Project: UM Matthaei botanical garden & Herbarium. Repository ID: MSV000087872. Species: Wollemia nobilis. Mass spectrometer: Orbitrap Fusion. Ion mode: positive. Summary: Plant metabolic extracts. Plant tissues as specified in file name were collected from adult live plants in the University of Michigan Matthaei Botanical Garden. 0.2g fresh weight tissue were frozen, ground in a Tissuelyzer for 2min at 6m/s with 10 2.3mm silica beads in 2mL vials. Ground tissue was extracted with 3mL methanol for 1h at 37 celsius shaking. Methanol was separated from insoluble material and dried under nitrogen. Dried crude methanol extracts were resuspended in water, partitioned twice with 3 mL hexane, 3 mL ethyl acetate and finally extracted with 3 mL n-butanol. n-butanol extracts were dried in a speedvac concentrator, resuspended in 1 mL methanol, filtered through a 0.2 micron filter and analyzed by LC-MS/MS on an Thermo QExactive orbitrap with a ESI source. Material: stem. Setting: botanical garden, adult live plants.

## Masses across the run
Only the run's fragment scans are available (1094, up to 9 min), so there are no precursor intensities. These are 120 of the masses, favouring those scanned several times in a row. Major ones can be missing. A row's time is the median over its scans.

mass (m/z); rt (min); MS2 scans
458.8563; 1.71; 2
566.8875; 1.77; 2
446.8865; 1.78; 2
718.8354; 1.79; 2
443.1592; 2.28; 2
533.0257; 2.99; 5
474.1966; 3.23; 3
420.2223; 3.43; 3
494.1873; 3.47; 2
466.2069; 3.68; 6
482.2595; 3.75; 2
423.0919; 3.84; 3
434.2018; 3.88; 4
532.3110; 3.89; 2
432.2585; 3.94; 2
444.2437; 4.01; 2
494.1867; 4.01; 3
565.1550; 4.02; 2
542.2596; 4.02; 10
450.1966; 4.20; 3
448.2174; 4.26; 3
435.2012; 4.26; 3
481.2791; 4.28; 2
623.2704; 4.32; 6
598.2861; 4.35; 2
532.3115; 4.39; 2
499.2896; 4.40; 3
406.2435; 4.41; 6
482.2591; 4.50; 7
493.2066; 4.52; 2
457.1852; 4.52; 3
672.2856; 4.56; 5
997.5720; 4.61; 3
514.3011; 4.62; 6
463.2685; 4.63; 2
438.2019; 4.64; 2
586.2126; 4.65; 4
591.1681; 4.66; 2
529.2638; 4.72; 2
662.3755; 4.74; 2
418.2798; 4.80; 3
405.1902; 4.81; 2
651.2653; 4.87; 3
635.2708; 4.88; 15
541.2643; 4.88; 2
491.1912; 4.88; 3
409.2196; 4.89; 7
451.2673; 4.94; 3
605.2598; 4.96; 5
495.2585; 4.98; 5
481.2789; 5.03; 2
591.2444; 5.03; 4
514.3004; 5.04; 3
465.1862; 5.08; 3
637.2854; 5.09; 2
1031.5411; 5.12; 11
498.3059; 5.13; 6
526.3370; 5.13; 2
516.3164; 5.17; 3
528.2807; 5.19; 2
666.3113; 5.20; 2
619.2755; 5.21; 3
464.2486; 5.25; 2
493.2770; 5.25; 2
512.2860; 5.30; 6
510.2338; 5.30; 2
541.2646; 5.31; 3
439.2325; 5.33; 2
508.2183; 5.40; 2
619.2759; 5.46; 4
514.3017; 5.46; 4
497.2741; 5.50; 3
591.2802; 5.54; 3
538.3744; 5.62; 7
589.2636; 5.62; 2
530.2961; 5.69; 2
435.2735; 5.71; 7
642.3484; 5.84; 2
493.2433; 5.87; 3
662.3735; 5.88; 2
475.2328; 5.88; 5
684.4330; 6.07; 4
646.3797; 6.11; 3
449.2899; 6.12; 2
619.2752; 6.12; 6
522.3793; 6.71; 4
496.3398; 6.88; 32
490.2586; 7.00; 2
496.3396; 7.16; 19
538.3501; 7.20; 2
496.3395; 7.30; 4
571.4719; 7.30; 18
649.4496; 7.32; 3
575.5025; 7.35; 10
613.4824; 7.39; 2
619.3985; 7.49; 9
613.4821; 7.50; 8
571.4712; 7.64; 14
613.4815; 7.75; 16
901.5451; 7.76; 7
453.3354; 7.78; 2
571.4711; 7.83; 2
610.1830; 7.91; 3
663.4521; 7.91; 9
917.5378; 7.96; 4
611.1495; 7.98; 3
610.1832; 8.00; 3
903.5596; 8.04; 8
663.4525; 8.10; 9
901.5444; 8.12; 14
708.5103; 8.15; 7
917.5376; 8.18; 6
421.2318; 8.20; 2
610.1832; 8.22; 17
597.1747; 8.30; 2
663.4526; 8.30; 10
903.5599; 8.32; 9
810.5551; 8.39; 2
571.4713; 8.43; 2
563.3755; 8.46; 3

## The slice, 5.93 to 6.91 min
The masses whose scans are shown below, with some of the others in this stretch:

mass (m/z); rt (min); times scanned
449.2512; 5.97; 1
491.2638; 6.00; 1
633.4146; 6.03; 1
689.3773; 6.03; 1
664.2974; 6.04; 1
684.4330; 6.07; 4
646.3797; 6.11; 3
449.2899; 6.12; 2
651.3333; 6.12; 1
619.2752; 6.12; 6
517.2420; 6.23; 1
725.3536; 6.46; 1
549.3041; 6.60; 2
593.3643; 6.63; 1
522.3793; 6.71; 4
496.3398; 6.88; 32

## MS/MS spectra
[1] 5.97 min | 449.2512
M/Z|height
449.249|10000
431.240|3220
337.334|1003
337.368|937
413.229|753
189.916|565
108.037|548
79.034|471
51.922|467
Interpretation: Best ion formula, uncertain: C23H38NaO7+.

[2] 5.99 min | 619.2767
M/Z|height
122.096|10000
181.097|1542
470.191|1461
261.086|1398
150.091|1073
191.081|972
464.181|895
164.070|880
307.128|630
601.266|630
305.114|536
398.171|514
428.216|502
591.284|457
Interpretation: Likely formula C33H38N4O8 ([M+H]+, ion C33H39N4O8+). Estimated probability 0.75.
Peak assignments:
  122.096 C8H12N+
  150.091 C9H12NO+
  164.070 C9H10NO2+
  181.097 C9H13N2O2+
  191.081 C10H11N2O2+
  261.086 C13H13N2O4+
  305.114 C15H17N2O5+
  307.128 C15H19N2O5+
  398.171 C21H24N3O5+
  428.216 C23H30N3O5+
  464.181 C25H26N3O6+
  470.191 C24H28N3O7+
  601.266 C33H37N4O7+ (H2O lost)

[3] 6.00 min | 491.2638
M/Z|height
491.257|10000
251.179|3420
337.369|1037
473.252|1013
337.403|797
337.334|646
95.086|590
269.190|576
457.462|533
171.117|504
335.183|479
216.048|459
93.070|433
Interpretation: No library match. No confident formula. Mass differences fit H2O to 473.252. By mass alone: 171.117 C13H15+, 95.086 C7H11+, 93.070 C7H9+.

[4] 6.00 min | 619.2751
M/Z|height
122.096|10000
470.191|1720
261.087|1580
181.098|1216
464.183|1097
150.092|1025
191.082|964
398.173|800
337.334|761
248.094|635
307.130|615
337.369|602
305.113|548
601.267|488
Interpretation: Likely formula C33H38N4O8 ([M+H]+, ion C33H39N4O8+). Estimated probability 0.76.
Peak assignments:
  122.096 C8H12N+
  150.092 C9H12NO+
  181.098 C9H13N2O2+
  191.082 C10H11N2O2+
  261.087 C13H13N2O4+
  305.113 C15H17N2O5+
  307.130 C15H19N2O5+
  470.191 C24H28N3O7+
  601.267 C33H37N4O7+ (H2O lost)

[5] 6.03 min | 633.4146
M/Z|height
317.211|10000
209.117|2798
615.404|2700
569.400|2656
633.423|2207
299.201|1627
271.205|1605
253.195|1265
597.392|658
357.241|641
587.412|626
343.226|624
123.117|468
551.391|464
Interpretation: Composition C40H57O6+; not identified further. Estimated probability 1.00. Likely class: Prenol lipids.
Peak assignments:
  123.117 C9H15+
  209.117 C12H17O3+
  253.195 C19H25+
  271.205 C19H27O+
  299.201 C20H27O2+
  317.211 C20H29O3+
  343.226 C22H31O3+
  357.241 C23H33O3+
  569.400 C39H53O3+ (CH2O2 + H2O lost)
  587.412 C39H55O4+ (CH2O2 lost)
  597.392 C40H53O4+ (2 H2O lost)
  615.404 C40H55O5+ (H2O lost)

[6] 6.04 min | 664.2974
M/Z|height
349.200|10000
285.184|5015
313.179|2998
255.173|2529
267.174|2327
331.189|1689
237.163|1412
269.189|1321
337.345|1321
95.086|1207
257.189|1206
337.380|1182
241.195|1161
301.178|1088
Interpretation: Best ion formula, uncertain: C33H46NO13+. Estimated probability 0.57.
Peak assignments:
  95.086 C7H11+
  237.163 C18H21+
  241.195 C18H25+
  255.173 C18H23O+
  257.189 C18H25O+
  267.174 C19H23O+
  269.189 C19H25O+
  285.184 C19H25O2+
  313.179 C20H25O3+
  331.189 C20H27O4+
  349.200 C20H29O5+

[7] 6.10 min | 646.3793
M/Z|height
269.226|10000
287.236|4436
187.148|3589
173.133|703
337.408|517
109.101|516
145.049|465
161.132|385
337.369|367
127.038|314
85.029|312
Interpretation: Likely formula C32H52O12 ([M+NH4]+, ion C32H56NO12+). Estimated probability 0.99. Likely class: Prenol lipids.
Peak assignments:
  109.101 C8H13+
  145.049 C6H9O4+
  173.133 C13H17+
  187.148 C14H19+
  269.226 C20H29+
  287.236 C20H31O+

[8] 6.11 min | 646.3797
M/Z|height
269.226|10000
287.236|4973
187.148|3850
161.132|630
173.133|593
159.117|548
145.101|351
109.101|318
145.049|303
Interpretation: Likely formula C32H52O12 ([M+NH4]+, ion C32H56NO12+). Estimated probability 0.99. Likely class: Prenol lipids.
Peak assignments:
  159.117 C12H15+
  161.132 C12H17+
  173.133 C13H17+
  187.148 C14H19+
  269.226 C20H29+
  287.236 C20H31O+

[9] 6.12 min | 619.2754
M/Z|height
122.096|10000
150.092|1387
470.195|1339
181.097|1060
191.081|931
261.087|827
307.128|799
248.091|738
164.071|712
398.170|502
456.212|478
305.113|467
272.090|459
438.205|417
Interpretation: Likely formula C33H38N4O8 ([M+H]+, ion C33H39N4O8+). Estimated probability 0.75.
Peak assignments:
  122.096 C8H12N+
  150.092 C9H12NO+
  164.071 C9H10NO2+
  181.097 C9H13N2O2+
  191.081 C10H11N2O2+
  248.091 C13H14NO4+
  261.087 C13H13N2O4+
  272.090 C15H14NO4+
  305.113 C15H17N2O5+
  307.128 C15H19N2O5+
  398.170 C21H24N3O5+
  456.212 C24H30N3O6+
  470.195 C29H28NO5+

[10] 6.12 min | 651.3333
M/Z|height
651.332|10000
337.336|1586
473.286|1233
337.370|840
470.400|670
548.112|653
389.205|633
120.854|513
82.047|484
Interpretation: Comes out with scan 7, and the two masses fit one molecule, C32H52O12, as [M+NH4]+ there and [M+Na]+ here. The ion is then C32H52NaO12+.

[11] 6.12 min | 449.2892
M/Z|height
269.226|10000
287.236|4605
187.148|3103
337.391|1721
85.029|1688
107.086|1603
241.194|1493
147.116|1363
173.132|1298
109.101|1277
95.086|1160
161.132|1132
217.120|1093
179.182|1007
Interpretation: Composition C26H41O6+; not identified further. Estimated probability 0.98. Likely class: Prenol lipids.
Peak assignments:
  85.029 C4H5O2+
  95.086 C7H11+
  107.086 C8H11+
  109.101 C8H13+
  147.116 C11H15+
  161.132 C12H17+
  173.132 C13H17+
  187.148 C14H19+
  241.194 C18H25+
  269.226 C20H29+
  287.236 C20H31O+

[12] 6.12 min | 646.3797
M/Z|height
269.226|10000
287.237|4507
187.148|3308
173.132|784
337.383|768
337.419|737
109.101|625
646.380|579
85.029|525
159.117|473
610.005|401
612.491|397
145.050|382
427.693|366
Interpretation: Likely formula C32H52O12 ([M+NH4]+, ion C32H56NO12+). Estimated probability 0.98.
Peak assignments:
  85.029 C4H5O2+
  109.101 C8H13+
  159.117 C12H15+
  173.132 C13H17+
  187.148 C14H19+
  269.226 C20H29+
  287.237 C20H31O+
  337.383 C24H49+
  646.380 C32H56NO12+ precursor

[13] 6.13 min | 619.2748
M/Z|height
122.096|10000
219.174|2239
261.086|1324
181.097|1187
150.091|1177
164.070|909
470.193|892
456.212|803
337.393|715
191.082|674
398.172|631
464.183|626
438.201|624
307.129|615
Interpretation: Likely formula C33H38N4O8 ([M+H]+, ion C33H39N4O8+). Estimated probability 0.74.
Peak assignments:
  122.096 C8H12N+
  150.091 C9H12NO+
  164.070 C9H10NO2+
  181.097 C9H13N2O2+
  191.082 C10H11N2O2+
  219.174 C15H23O+
  261.086 C13H13N2O4+
  307.129 C15H19N2O5+
  398.172 C21H24N3O5+
  438.201 C24H28N3O5+
  456.212 C24H30N3O6+

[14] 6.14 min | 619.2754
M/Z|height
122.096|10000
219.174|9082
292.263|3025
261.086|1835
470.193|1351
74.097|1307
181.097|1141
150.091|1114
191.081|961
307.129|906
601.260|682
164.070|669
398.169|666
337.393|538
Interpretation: Likely formula C33H38N4O8 ([M+H]+, ion C33H39N4O8+). A better scan would help confirm this. Estimated probability 0.72.
Peak assignments:
  74.097 C4H12N+
  122.096 C8H12N+
  150.091 C9H12NO+
  164.070 C9H10NO2+
  181.097 C9H13N2O2+
  191.081 C10H11N2O2+
  219.174 C15H23O+
  261.086 C13H13N2O4+
  307.129 C15H19N2O5+
  398.169 C21H24N3O5+
  470.193 C24H28N3O7+

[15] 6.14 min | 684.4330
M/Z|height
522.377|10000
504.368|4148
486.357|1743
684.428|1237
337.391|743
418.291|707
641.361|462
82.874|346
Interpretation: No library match. Candidate ion formulas, none certain: C36H62NO11+ 0.14. Mass differences fit C6H12O6 to 504.368.

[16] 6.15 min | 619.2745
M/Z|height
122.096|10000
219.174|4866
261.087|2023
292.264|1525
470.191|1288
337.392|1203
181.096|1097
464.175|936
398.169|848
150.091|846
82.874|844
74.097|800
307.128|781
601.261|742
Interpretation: Likely formula C33H38N4O8 ([M+H]+, ion C33H39N4O8+). A better scan would help confirm this. Estimated probability 0.72.
Peak assignments:
  74.097 C4H12N+
  122.096 C8H12N+
  150.091 C9H12NO+
  181.096 C9H13N2O2+
  219.174 C15H23O+
  261.087 C13H13N2O4+
  307.128 C15H19N2O5+
  398.169 C21H24N3O5+
  470.191 C24H28N3O7+

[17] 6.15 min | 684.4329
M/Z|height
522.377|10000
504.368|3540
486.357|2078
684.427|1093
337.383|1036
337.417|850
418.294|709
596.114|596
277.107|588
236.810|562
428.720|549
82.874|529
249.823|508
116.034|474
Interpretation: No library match. Candidate ion formulas, none certain: C36H62NO11+ 0.30. Mass differences fit C6H10O5 to 522.377, C6H12O6 to 504.368.

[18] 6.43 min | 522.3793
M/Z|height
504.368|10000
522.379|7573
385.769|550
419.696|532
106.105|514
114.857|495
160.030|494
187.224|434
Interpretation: Best ion formula, uncertain: C30H52NO6+. Estimated probability 0.76.
Peak assignments:
  504.368 C30H50NO5+ (H2O lost)
  522.379 C30H52NO6+ precursor
Possible structures for C30H48O6 [M+NH4]+ (probability):
  CC12CCC(C(C)(C)O)(OCC34CCC56CC57CCC(O)C(C)(C)C7CCC6C3(C)C(O)C(O)C14)O2, p=12%
  CC1C(O)C2OC3(OC2C(C)(C)O)C1C1(C)CCC24CC25CCC(O)C(C)(C)C5CCC4C1(C)C3O, p=4%
  CC1CC2OC3(CC4(C)C5C(O)C(O)C6C(C)(C)C(O)CCC67CC57CCC4(C)C13)OC2C(C)(C)O, p=3%
  other, p=81%

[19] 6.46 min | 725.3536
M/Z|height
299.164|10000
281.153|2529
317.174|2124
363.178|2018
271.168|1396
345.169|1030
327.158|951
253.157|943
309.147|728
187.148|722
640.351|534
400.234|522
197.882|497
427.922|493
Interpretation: Best ion formula, uncertain: C40H53O12+. Estimated probability 0.85.
Peak assignments:
  187.148 C14H19+
  253.157 C18H21O+
  271.168 C18H23O2+
  281.153 C19H21O2+
  299.164 C19H23O3+
  309.147 C20H21O3+
  317.174 C19H25O4+
  327.158 C20H23O4+
  345.169 C20H25O5+
  363.178 C20H27O6+

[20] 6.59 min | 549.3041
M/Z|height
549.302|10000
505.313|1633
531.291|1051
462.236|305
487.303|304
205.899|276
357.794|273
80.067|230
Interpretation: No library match. Candidate ion formulas, none certain: C28H46NaO9+ 0.77; C29H42N4NaO5+ 0.15. The first would be C28H46O9 as [M+Na]+. If C28H46NaO9+: assigned product ions: 531.291 C28H44NaO8+, 505.313 C27H46NaO7+, 487.303 C27H44NaO6+. Mass differences fit H2O to 531.291, CO2 to 505.313.

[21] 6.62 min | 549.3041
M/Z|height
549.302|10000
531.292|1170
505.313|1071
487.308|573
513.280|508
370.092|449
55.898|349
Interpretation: Best ion formula, uncertain: C28H46NaO9+. Estimated probability 0.68.
Peak assignments:
  505.313 C27H46NaO7+ (CO2 lost)
  531.292 C28H44NaO8+ (H2O lost)
  549.302 C28H46NaO9+ precursor

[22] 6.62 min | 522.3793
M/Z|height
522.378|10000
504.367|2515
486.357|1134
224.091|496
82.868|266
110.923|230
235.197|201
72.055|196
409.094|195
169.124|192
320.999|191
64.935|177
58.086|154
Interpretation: Best ion formula, uncertain: C30H52NO6+. Estimated probability 0.86.
Peak assignments:
  224.091 C11H14NO4+
  486.357 C30H48NO4+ (2 H2O lost)
  504.367 C30H50NO5+ (H2O lost)
  522.378 C30H52NO6+ precursor

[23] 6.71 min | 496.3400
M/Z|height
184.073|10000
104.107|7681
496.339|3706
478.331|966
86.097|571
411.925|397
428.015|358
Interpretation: LPC 16:0, C24H50NO7P, [M+H]+; lysophosphatidylcholine by its class-specific fragments. Branching and the place of the chain on the backbone are not determined.
Peak assignments:
  86.097 C5H12N+
  104.107 C5H14NO+
  184.073 C5H15NO4P+
  478.331 C24H49NO6P+ (H2O lost)
  496.339 C24H51NO7P+ precursor

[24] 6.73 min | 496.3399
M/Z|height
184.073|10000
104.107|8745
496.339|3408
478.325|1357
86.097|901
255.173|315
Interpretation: LPC 16:0, C24H50NO7P, [M+H]+; lysophosphatidylcholine by its class-specific fragments. Branching and the place of the chain on the backbone are not determined.
Peak assignments:
  86.097 C5H12N+
  104.107 C5H14NO+
  184.073 C5H15NO4P+
  496.339 C24H51NO7P+ precursor

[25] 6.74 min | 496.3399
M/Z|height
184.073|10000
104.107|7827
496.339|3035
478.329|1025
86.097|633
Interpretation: Lipid: LPC 16:0 (C24H50NO7P, [M+H]+). The spectrum gives chain length, not branching or attachment site.
Peak assignments:
  86.097 C5H12N+
  104.107 C5H14NO+
  184.073 C5H15NO4P+
  478.329 C24H49NO6P+ (H2O lost)
  496.339 C24H51NO7P+ precursor

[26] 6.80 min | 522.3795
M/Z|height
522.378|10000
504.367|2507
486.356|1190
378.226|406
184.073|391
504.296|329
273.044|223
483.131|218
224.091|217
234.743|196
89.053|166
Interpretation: Best ion formula, uncertain: C30H52NO6+. A better scan would help confirm this. Estimated probability 0.78.
Peak assignments:
  224.091 C11H14NO4+
  378.226 C21H32NO5+
  486.356 C30H48NO4+ (2 H2O lost)
  504.367 C30H50NO5+ (H2O lost)
  522.378 C30H52NO6+ precursor
Possible structures (probability):
  CC12CCC(C(C)(C)O)(OCC34CCC56CC57CCC(O)C(C)(C)C7CCC6C3(C)C(O)C(O)C14)O2 as [M+NH4]+, p=14%
  CC(CCC(=O)OCCN1CCOCC1)C1CCC2C3C(O)CC4CC(O)CCC4(C)C3CC(O)C12C as [M+H]+, p=3%
  other, p=83%

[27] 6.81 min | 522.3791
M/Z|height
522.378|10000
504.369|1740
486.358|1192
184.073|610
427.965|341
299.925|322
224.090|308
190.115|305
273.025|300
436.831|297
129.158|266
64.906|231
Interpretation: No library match. No confident formula. Mass differences fit H2O to 504.369, 2 H2O to 486.358.

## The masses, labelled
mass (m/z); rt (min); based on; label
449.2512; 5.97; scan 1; tentatively C23H38NaO7+
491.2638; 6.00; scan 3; unassigned
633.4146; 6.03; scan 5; C40H57O6+
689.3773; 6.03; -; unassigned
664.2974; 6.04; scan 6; tentatively C33H46NO13+
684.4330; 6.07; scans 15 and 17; unassigned
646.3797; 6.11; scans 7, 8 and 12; probably C32H52O12 [M+NH4]+
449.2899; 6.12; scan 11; C26H41O6+
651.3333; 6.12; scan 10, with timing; probably [M+Na]+ of the molecule that gives 646.3797 (C32H52O12)
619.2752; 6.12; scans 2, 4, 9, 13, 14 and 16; probably C33H38N4O8 [M+H]+
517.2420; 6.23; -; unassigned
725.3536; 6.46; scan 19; tentatively C40H53O12+
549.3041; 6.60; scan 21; tentatively C28H46NaO9+
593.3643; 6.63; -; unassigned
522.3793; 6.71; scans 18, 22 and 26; tentatively C30H52NO6+
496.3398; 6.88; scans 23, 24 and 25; LPC 16:0, C24H50NO7P [M+H]+

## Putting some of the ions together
- At 6.11 min, 2 masses probably come from one molecule, C32H52O12: 646.3797 [M+NH4]+ and 651.3333 [M+Na]+.